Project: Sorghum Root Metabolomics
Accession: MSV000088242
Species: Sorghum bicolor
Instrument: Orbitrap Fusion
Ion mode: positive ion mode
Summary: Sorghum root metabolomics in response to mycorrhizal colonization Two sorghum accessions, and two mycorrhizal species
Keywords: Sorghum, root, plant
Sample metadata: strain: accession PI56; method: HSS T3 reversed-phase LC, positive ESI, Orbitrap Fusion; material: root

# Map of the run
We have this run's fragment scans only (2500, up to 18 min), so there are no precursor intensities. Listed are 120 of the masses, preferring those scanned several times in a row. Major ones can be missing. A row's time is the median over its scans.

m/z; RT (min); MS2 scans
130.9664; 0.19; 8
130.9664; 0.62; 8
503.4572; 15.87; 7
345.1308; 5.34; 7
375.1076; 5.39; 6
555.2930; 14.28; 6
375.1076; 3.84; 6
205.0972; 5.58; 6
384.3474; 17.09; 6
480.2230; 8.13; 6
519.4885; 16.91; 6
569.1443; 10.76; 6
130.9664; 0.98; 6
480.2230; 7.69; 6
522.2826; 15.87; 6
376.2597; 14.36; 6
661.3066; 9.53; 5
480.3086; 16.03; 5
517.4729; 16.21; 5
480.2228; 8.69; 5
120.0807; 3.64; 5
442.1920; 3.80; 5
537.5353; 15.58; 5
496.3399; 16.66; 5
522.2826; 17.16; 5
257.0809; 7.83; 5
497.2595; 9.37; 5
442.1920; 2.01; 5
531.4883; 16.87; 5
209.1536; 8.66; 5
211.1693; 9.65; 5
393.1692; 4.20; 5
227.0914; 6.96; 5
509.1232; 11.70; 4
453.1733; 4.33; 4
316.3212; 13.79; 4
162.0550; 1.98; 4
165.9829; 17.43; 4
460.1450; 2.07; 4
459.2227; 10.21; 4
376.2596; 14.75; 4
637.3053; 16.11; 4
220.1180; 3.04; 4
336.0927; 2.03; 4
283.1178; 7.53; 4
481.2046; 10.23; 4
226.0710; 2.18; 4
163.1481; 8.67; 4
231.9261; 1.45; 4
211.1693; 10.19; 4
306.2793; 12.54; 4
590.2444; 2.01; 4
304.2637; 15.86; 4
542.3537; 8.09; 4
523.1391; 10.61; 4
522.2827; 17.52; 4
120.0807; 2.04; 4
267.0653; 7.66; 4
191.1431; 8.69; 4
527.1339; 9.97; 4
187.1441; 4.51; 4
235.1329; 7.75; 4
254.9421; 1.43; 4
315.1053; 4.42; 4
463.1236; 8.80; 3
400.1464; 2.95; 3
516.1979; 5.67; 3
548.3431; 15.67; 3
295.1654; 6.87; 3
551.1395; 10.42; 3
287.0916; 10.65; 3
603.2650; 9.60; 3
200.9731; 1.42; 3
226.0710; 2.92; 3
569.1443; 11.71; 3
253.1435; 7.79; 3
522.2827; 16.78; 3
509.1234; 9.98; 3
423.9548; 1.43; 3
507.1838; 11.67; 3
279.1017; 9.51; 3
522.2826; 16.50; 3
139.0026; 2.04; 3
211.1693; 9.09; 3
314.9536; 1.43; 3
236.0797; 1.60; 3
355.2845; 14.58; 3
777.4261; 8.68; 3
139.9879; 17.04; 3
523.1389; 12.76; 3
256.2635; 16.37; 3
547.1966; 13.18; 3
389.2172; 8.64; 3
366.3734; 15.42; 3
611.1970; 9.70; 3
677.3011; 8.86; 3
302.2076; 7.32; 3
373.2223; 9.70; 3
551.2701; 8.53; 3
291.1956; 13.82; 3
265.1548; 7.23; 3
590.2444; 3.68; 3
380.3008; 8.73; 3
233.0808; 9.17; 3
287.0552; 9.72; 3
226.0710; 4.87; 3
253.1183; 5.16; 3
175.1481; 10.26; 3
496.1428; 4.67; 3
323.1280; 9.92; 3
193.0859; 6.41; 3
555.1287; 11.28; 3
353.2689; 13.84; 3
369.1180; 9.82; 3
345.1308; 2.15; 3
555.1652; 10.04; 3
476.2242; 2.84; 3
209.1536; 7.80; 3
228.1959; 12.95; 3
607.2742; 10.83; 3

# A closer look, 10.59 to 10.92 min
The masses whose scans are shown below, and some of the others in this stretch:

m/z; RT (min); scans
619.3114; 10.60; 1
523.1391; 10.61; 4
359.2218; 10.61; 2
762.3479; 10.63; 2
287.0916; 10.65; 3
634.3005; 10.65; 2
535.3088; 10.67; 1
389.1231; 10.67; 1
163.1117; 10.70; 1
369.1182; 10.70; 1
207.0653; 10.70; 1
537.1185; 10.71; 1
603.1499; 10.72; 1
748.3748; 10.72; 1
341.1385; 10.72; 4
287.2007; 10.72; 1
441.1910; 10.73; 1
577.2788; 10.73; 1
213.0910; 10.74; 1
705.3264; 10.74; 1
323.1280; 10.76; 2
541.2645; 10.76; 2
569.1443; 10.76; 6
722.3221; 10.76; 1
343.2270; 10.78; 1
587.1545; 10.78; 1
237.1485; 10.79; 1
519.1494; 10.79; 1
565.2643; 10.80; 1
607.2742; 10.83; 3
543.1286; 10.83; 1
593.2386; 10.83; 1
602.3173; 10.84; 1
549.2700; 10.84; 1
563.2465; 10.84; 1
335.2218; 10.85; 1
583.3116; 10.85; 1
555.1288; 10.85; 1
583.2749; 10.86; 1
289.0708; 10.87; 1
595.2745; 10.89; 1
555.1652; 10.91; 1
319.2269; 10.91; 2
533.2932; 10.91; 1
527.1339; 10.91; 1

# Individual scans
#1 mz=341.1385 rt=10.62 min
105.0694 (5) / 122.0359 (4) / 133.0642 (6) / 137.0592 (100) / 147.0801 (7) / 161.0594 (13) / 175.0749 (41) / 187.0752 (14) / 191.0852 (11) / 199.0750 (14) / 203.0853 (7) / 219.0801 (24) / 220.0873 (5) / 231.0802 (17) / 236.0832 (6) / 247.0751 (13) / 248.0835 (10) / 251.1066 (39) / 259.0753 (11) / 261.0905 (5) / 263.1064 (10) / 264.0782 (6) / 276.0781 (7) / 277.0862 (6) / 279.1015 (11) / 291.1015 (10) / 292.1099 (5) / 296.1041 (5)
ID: Composition C20H21O5+; not identified further. (p = 1.00).
Peaks: 105.0694: C8H9+; 133.0642: C9H9O+; 137.0592: C8H9O2+; 147.0801: C10H11O+ (loss of C10H10O4); 161.0594: C10H9O2+ (loss of C10H12O3); 175.0749: C11H11O2+ (loss of C9H10O3); 187.0752: C12H11O2+ (loss of C8H10O3); 191.0852: C15H11+ (loss of C5H10O5); 199.0750: C13H11O2+ (loss of C7H10O3); 203.0853: C16H11+ (loss of C4H10O5); 219.0801: C16H11O+ (loss of C4H10O4); 231.0802: C17H11O+; 247.0751: C17H11O2+; 251.1066: C17H15O2+ (loss of C3H6O3); 259.0753: C18H11O2+; 261.0905: C18H13O2+; 263.1064: C18H15O2+ (loss of C2H6O3); 279.1015: C18H15O3+ (loss of C2H6O2); 291.1015: C19H15O3+

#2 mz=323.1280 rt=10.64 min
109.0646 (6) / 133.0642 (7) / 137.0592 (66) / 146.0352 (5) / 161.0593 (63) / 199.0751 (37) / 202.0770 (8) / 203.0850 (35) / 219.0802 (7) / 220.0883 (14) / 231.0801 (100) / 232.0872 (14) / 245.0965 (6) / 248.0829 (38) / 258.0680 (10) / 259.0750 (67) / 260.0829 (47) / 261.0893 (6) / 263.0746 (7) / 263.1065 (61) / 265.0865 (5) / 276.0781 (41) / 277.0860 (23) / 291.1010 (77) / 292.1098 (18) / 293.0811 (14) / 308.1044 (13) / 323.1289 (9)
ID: Composition C20H19O4+; not identified further. (p = 1.00).
Peaks: 109.0646: C7H9O+; 133.0642: C9H9O+ (loss of C11H10O3); 137.0592: C8H9O2+ (loss of C12H10O2); 161.0593: C10H9O2+ (loss of C10H10O2); 199.0751: C13H11O2+ (loss of C7H8O2); 203.0850: C16H11+ (loss of C4H8O4); 219.0802: C16H11O+ (loss of C4H8O3); 220.0883: C16H12O+•; 231.0801: C17H11O+ (loss of C3H8O3); 232.0872: C17H12O+•; 248.0829: C17H12O2+•; 259.0750: C18H11O2+; 260.0829: C18H12O2+•; 263.1065: C18H15O2+ (loss of C2H4O2); 276.0781: C18H12O3+•; 277.0860: C18H13O3+ (loss of C2H6O); 291.1010: C19H15O3+ (loss of CH4O); 323.1289: C20H19O4+ (precursor)

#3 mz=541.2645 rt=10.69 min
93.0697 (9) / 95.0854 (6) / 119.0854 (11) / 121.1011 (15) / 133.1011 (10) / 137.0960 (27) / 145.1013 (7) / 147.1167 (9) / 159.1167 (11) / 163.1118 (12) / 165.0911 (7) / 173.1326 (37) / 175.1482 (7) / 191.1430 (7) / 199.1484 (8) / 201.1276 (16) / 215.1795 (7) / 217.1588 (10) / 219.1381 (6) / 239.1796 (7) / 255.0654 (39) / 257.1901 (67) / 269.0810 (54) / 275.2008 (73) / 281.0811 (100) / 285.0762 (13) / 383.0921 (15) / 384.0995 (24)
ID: Tentative composition C27H41O11+. (p = 0.81).
Peaks: 93.0697: C7H9+; 95.0854: C7H11+; 119.0854: C9H11+; 121.1011: C9H13+; 133.1011: C10H13+; 137.0960: C9H13O+; 145.1013: C11H13+; 147.1167: C11H15+; 159.1167: C12H15+; 163.1118: C11H15O+; 165.0911: C10H13O2+; 173.1326: C13H17+; 175.1482: C13H19+; 191.1430: C13H19O+; 199.1484: C15H19+; 201.1276: C14H17O+; 215.1795: C16H23+; 217.1588: C15H21O+; 219.1381: C14H19O2+; 239.1796: C18H23+; 255.0654: C15H11O4+; 257.1901: C18H25O+; 269.0810: C16H13O4+

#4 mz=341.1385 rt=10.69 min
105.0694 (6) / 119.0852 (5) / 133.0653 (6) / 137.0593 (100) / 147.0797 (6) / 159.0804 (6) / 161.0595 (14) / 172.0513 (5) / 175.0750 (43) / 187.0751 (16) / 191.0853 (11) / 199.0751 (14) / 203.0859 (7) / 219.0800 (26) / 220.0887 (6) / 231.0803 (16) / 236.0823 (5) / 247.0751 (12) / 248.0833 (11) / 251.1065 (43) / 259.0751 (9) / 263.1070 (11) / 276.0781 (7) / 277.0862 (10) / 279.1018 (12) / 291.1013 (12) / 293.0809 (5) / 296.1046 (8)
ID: Composition C20H21O5+; not identified further. (p = 1.00).
Peaks: 105.0694: C8H9+; 119.0852: C9H11+; 133.0653: C9H9O+; 137.0593: C8H9O2+; 147.0797: C10H11O+ (loss of C10H10O4); 159.0804: C11H11O+ (loss of C9H10O4); 161.0595: C10H9O2+ (loss of C10H12O3); 175.0750: C11H11O2+ (loss of C9H10O3); 187.0751: C12H11O2+ (loss of C8H10O3); 191.0853: C15H11+ (loss of C5H10O5); 199.0751: C13H11O2+ (loss of C7H10O3); 203.0859: C16H11+ (loss of C4H10O5); 219.0800: C16H11O+ (loss of C4H10O4); 231.0803: C17H11O+; 247.0751: C17H11O2+; 248.0833: C17H12O2+•; 251.1065: C17H15O2+ (loss of C3H6O3); 259.0751: C18H11O2+; 291.1013: C19H15O3+; 293.0809: C18H13O4+

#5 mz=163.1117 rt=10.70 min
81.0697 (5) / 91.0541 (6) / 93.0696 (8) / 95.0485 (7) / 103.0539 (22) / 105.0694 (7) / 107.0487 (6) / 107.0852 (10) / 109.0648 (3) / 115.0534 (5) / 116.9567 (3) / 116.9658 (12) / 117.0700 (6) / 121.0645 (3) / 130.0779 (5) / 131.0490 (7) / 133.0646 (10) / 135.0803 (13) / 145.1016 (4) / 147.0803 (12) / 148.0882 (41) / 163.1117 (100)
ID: Composition C11H15O+; not identified further. (p = 1.00).
Peaks: 81.0697: C6H9+ (loss of C5H6O); 91.0541: C7H7+ (loss of C4H8O); 93.0696: C7H9+ (loss of C4H6O); 95.0485: C6H7O+ (loss of C5H8); 103.0539: C8H7+ (loss of C3H8O); 105.0694: C8H9+ (loss of C3H6O); 107.0487: C7H7O+ (loss of C4H8); 107.0852: C8H11+ (loss of C3H4O); 109.0648: C7H9O+ (loss of C4H6); 115.0534: C9H7+; 117.0700: C9H9+ (loss of C2H6O); 121.0645: C8H9O+ (loss of C3H6); 130.0779: C10H10+•; 133.0646: C9H9O+ (loss of C2H6); 135.0803: C9H11O+ (loss of C2H4); 145.1016: C11H13+ (loss of H2O); 147.0803: C10H11O+ (loss of CH4); 148.0882: C10H12O+•; 163.1117: C11H15O+ (precursor)

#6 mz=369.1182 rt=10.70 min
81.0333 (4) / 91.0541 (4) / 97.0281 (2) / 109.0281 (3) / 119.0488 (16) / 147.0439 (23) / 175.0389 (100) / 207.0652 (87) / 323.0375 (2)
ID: Composition C17H21O9+; not identified further. (p = 1.00). Class: Cinnamic acids and derivatives.
Peaks: 81.0333: C5H5O+; 91.0541: C7H7+; 119.0488: C8H7O+; 147.0439: C9H7O2+; 175.0389: C10H7O3+ (loss of C7H14O6); 207.0652: C11H11O4+ (loss of C6H10O5)

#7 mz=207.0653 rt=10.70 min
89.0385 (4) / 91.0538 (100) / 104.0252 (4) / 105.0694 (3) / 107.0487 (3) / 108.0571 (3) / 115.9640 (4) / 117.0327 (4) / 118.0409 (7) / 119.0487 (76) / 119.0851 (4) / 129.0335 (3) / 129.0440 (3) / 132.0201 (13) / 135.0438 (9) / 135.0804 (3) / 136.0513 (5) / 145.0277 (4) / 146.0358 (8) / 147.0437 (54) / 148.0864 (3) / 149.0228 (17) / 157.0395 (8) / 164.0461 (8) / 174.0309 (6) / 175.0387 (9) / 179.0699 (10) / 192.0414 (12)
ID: Composition C11H11O4+; not identified further. (p = 1.00). Class: Cinnamic acids and derivatives.
Peaks: 89.0385: C7H5+ (loss of C4H6O4); 91.0538: C7H7+ (loss of C4H4O4); 119.0487: C8H7O+ (loss of C3H4O3); 135.0438: C8H7O2+ (loss of C3H4O2); 145.0277: C9H5O2+ (loss of C2H6O2); 147.0437: C9H7O2+ (loss of C2H4O2); 149.0228: C8H5O3+ (loss of C3H6O); 175.0387: C10H7O3+ (loss of CH4O); 179.0699: C10H11O3+ (loss of CO); 192.0414: C10H8O4+•

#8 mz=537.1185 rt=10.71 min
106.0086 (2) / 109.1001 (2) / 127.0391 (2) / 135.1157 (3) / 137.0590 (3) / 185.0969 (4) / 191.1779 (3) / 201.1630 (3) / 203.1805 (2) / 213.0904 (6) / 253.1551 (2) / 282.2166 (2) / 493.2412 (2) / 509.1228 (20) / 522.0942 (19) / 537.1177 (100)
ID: Tentative composition C31H21O9+. (p = 0.89).
Peaks: 127.0391: C6H7O3+; 137.0590: C8H9O2+; 509.1228: C30H21O8+ (loss of CO); 522.0942: C30H18O9+•; 537.1177: C31H21O9+ (precursor)
Chance of each structure for C31H20O9 [M+H]+: COc1cc2c(c(O)c1-c1c3c(c(O)c4c(O)cccc14)C(=O)C=C(C)C3=O)C(=O)c1c(O)cc(C)cc1C2=O 8%; COc1cc(O)c2c(O)c3c(c(-c4ccc5c(c4O)C(=O)c4c(O)cc(C)cc4C5=O)c2c1)C(=O)C(C)=CC3=O (in silico) 3%; none of these 89%

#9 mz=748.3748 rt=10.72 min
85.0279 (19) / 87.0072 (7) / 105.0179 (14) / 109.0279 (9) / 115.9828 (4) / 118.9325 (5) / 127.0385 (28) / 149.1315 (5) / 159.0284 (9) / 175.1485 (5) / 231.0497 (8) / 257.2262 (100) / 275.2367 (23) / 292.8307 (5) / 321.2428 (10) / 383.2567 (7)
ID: Ion C35H58NO16+, likely [M+NH4]+ of C35H54O16; structure open. (p = 0.96).
Peaks: 85.0279: C4H5O2+; 87.0072: C3H3O3+; 105.0179: C3H5O4+; 109.0279: C6H5O2+; 127.0385: C6H7O3+; 149.1315: C11H17+; 159.0284: C6H7O5+; 175.1485: C13H19+; 231.0497: C9H11O7+; 257.2262: C19H29+; 275.2367: C19H31O+; 383.2567: C25H35O3+

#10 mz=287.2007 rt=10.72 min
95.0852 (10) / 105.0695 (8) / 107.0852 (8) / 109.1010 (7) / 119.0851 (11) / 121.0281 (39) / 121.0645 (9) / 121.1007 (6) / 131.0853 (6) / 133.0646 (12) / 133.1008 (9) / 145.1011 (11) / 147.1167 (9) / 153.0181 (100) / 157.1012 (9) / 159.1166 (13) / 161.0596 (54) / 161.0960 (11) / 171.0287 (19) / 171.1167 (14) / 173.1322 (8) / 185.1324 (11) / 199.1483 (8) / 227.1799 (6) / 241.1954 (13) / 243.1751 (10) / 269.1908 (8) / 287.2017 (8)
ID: Tentative composition C19H27O2+. (p = 0.78).
Peaks: 95.0852: C7H11+ (loss of C12H16O2); 105.0695: C8H9+ (loss of C11H18O2); 107.0852: C8H11+ (loss of C11H16O2); 109.1010: C8H13+ (loss of C11H14O2); 119.0851: C9H11+ (loss of C10H16O2); 121.0281: C7H5O2+ (loss of C12H22); 121.0645: C8H9O+ (loss of C11H18O); 121.1007: C9H13+ (loss of C10H14O2); 131.0853: C10H11+ (loss of C9H16O2); 133.0646: C9H9O+ (loss of C10H18O); 133.1008: C10H13+ (loss of C9H14O2); 145.1011: C11H13+ (loss of C8H14O2); 147.1167: C11H15+ (loss of C8H12O2); 157.1012: C12H13+ (loss of C7H14O2); 159.1166: C12H15+ (loss of C7H12O2); 161.0596: C10H9O2+ (loss of C9H18); 161.0960: C11H13O+ (loss of C8H14O); 171.1167: C13H15+ (loss of C6H12O2); 173.1322: C13H17+ (loss of C6H10O2); 185.1324: C14H17+ (loss of C5H10O2); 199.1483: C15H19+ (loss of C4H8O2); 287.2017: C19H27O2+ (precursor)

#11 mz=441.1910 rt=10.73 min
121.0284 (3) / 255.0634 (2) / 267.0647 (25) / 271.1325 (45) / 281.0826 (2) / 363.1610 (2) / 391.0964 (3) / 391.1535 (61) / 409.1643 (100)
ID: Ion C25H29O7+, likely [M+H]+ of C25H28O7; structure open. (p = 0.90).
Peaks: 267.0647: C16H11O4+ (loss of C9H18O3); 271.1325: C17H19O3+ (loss of C8H10O4); 391.1535: C24H23O5+; 409.1643: C24H25O6+ (loss of CH4O)

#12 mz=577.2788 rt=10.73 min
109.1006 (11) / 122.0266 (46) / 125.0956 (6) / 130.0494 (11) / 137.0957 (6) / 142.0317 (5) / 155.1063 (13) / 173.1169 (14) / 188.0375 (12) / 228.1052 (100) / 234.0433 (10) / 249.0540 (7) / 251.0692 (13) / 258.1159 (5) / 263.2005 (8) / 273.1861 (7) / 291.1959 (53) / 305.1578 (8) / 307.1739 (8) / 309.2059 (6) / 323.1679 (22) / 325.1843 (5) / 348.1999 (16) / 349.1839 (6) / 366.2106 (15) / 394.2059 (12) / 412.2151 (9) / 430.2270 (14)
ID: By mass alone: 173.1169 C9H17O3+, 155.1063 C9H15O2+, 137.0957 C9H13O+, 130.0494 C5H8NO3+, 125.0956 C8H13O+, 109.1006 C8H13+.

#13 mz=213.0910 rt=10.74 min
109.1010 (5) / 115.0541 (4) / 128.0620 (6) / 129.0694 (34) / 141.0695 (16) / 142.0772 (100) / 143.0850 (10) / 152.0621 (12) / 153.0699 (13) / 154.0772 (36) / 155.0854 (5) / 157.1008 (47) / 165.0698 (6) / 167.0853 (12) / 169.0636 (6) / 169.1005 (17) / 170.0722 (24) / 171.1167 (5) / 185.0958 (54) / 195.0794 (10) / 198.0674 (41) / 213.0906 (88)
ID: Composition C14H13O2+; not identified further. (p = 1.00).
Peaks: 115.0541: C9H7+ (loss of C5H6O2); 129.0694: C10H9+ (loss of C4H4O2); 141.0695: C11H9+ (loss of C3H4O2); 142.0772: C11H10+•; 143.0850: C11H11+ (loss of C3H2O2); 152.0621: C12H8+•; 153.0699: C12H9+ (loss of C2H4O2); 154.0772: C12H10+•; 155.0854: C12H11+ (loss of C2H2O2); 157.1008: C12H13+ (loss of C2O2); 165.0698: C13H9+ (loss of CH4O2); 167.0853: C13H11+ (loss of CH2O2); 169.0636: C12H9O+ (loss of C2H4O); 169.1005: C13H13+ (loss of CO2); 170.0722: C12H10O+•; 185.0958: C13H13O+ (loss of CO); 195.0794: C14H11O+ (loss of H2O); 198.0674: C13H10O2+•; 213.0906: C14H13O2+ (precursor)

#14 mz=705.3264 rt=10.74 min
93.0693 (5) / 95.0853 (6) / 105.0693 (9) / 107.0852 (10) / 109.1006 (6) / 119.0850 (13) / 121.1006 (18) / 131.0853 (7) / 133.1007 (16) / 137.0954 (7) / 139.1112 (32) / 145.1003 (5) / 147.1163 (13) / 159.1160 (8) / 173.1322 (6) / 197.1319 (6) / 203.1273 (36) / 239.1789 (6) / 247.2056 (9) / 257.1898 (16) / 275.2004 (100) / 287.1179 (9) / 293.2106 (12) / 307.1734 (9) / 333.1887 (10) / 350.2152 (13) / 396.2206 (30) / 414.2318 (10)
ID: By mass alone: 173.1322 C13H17+, 159.1160 C12H15+, 147.1163 C11H15+, 145.1003 C11H13+, 139.1112 C9H15O+, 137.0954 C9H13O+, 133.1007 C10H13+, 131.0853 C10H11+, 121.1006 C9H13+, 119.0850 C9H11+, 109.1006 C8H13+, 107.0852 C8H11+, 105.0693 C8H9+, 95.0853 C7H11+, 93.0693 C7H9+.

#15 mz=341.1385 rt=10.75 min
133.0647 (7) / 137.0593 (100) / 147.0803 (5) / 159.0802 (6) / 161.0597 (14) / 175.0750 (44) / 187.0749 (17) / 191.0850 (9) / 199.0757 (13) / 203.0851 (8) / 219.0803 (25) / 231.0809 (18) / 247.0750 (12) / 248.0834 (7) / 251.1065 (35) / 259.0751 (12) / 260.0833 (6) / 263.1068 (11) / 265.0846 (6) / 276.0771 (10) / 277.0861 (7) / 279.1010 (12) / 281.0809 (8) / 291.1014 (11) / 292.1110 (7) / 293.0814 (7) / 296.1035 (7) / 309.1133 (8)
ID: Composition C20H21O5+; not identified further. (p = 1.00).
Peaks: 133.0647: C9H9O+; 137.0593: C8H9O2+; 147.0803: C10H11O+ (loss of C10H10O4); 159.0802: C11H11O+ (loss of C9H10O4); 161.0597: C10H9O2+ (loss of C10H12O3); 175.0750: C11H11O2+ (loss of C9H10O3); 187.0749: C12H11O2+ (loss of C8H10O3); 191.0850: C15H11+ (loss of C5H10O5); 199.0757: C13H11O2+ (loss of C7H10O3); 203.0851: C16H11+ (loss of C4H10O5); 219.0803: C16H11O+ (loss of C4H10O4); 247.0750: C17H11O2+; 251.1065: C17H15O2+ (loss of C3H6O3); 259.0751: C18H11O2+; 263.1068: C18H15O2+ (loss of C2H6O3); 265.0846: C17H13O3+ (loss of C3H8O2); 276.0771: C18H12O3+•; 277.0861: C18H13O3+; 279.1010: C18H15O3+ (loss of C2H6O2); 281.0809: C17H13O4+ (loss of C3H8O); 291.1014: C19H15O3+

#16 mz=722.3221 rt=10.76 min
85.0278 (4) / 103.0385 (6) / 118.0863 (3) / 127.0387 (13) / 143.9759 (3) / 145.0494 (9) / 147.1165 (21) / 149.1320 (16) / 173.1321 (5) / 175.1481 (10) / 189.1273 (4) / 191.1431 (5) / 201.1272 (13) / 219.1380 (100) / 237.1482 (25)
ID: Candidate ion formulas, none certain: C36H54NO10P2+ 0.10. By mass alone: 149.1320 C11H17+, 147.1165 C11H15+, 145.0494 C6H9O4+, 127.0387 C6H7O3+, 103.0385 C4H7O3+.

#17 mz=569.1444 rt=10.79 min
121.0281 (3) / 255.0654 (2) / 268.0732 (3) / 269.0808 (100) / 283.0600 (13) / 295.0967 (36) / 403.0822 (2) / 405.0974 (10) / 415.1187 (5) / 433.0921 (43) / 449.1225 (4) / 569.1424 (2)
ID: Tentative composition C32H25O10+. (p = 0.62).
Peaks: 269.0808: C16H13O4+; 283.0600: C16H11O5+; 449.1225: C25H21O8+ (loss of C7H4O2); 569.1424: C32H25O10+ (precursor)

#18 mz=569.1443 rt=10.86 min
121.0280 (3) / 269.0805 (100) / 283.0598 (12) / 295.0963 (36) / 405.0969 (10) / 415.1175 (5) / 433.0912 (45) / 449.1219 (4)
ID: Tentative composition C32H25O10+. (p = 0.62).
Peaks: 269.0805: C16H13O4+; 283.0598: C16H11O5+; 295.0963: C18H15O4+; 405.0969: C23H17O7+ (loss of C9H8O3); 415.1175: C25H19O6+ (loss of C7H6O4); 433.0912: C24H17O8+ (loss of C8H8O2); 449.1219: C25H21O8+ (loss of C7H4O2)

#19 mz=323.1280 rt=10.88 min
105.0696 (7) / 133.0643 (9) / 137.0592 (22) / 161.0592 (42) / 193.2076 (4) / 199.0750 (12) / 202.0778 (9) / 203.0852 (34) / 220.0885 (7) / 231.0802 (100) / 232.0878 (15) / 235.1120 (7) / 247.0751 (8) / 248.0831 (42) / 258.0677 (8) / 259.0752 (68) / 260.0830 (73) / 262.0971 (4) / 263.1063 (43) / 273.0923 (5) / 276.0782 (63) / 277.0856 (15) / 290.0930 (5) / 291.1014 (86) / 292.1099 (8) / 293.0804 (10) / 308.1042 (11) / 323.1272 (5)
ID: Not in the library, but it fragments like Terphenyllin (COc1cc(-c2ccc(O)cc2)c(OC)c(O)c1-c1ccc(O)cc1) offset by -15.9949 = -O. Formula C20H18O4, [M+H]+. The link is tentative.
Peaks: 161.0592: C10H9O2+ (loss of C10H10O2); 203.0852: C16H11+ (loss of C4H8O4); 231.0802: C17H11O+ (loss of C3H8O3); 232.0878: C17H12O+•; 247.0751: C17H11O2+ (loss of C3H8O2); 248.0831: C17H12O2+•; 259.0752: C18H11O2+; 260.0830: C18H12O2+•; 263.1063: C18H15O2+ (loss of C2H4O2); 276.0782: C18H12O3+•; 277.0856: C18H13O3+ (loss of C2H6O); 291.1014: C19H15O3+ (loss of CH4O); 293.0804: C18H13O4+ (loss of C2H6); 308.1042: C19H16O4+•; 323.1272: C20H19O4+ (precursor)

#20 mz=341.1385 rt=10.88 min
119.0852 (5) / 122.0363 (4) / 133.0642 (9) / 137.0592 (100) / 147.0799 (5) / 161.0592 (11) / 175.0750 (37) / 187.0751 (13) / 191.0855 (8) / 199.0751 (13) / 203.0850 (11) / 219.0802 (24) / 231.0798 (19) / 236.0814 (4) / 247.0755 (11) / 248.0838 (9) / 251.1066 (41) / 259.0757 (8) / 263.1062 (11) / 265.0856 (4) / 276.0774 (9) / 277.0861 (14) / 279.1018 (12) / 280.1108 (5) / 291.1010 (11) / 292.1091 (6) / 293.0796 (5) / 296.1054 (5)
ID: Composition C20H21O5+; not identified further. (p = 1.00).
Peaks: 119.0852: C9H11+; 133.0642: C9H9O+; 137.0592: C8H9O2+; 147.0799: C10H11O+ (loss of C10H10O4); 161.0592: C10H9O2+ (loss of C10H12O3); 175.0750: C11H11O2+ (loss of C9H10O3); 187.0751: C12H11O2+ (loss of C8H10O3); 191.0855: C15H11+ (loss of C5H10O5); 199.0751: C13H11O2+ (loss of C7H10O3); 203.0850: C16H11+ (loss of C4H10O5); 219.0802: C16H11O+ (loss of C4H10O4); 231.0798: C17H11O+; 247.0755: C17H11O2+; 251.1066: C17H15O2+ (loss of C3H6O3); 263.1062: C18H15O2+ (loss of C2H6O3); 265.0856: C17H13O3+ (loss of C3H8O2); 277.0861: C18H13O3+; 291.1010: C19H15O3+; 293.0796: C18H13O4+

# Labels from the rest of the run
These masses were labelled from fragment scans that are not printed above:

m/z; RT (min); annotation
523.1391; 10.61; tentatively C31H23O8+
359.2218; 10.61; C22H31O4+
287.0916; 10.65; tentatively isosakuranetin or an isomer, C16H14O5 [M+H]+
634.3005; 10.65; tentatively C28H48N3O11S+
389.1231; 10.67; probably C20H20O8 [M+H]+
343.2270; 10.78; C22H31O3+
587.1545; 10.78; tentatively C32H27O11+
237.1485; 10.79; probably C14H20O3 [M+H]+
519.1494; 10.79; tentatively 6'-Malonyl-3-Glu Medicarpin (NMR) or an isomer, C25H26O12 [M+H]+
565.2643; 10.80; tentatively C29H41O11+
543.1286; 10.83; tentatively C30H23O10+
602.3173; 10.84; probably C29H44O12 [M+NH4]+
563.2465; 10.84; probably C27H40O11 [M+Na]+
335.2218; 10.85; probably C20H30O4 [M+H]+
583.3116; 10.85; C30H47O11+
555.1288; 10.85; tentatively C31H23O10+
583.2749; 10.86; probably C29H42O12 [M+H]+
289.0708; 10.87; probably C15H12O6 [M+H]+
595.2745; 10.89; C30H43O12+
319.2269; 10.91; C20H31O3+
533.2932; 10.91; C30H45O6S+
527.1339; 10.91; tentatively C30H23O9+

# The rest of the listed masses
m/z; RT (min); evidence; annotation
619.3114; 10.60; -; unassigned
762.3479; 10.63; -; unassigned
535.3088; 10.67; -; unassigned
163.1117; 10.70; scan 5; C11H15O+
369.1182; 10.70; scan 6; C17H21O9+
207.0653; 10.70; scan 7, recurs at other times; C11H11O4+ (perhaps background, or a peak's tail)
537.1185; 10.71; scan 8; tentatively C31H21O9+
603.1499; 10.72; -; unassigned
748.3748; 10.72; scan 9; probably C35H54O16 [M+NH4]+
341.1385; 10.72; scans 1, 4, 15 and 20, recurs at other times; C20H21O5+ (perhaps background, or a peak's tail)
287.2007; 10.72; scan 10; tentatively C19H27O2+
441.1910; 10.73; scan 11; probably C25H28O7 [M+H]+
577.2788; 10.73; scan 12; unassigned
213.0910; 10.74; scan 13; C14H13O2+
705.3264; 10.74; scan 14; unassigned
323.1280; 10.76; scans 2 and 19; probably C20H18O4 [M+H]+
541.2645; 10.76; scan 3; tentatively C27H41O11+
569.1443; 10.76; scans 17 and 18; tentatively C32H25O10+
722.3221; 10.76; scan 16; unassigned
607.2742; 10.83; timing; probably [M+Na]+ of the molecule that gives 602.3173 (C29H44O12)
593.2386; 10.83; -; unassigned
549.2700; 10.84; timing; probably [M+H-2H2O]+ of the molecule that gives 602.3173 (C29H44O12)
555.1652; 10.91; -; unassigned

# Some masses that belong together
- At 10.84 min, 3 masses probably come from one molecule, C29H44O12: 602.3173 [M+NH4]+, 607.2742 [M+Na]+ and 549.2700 [M+H-2H2O]+.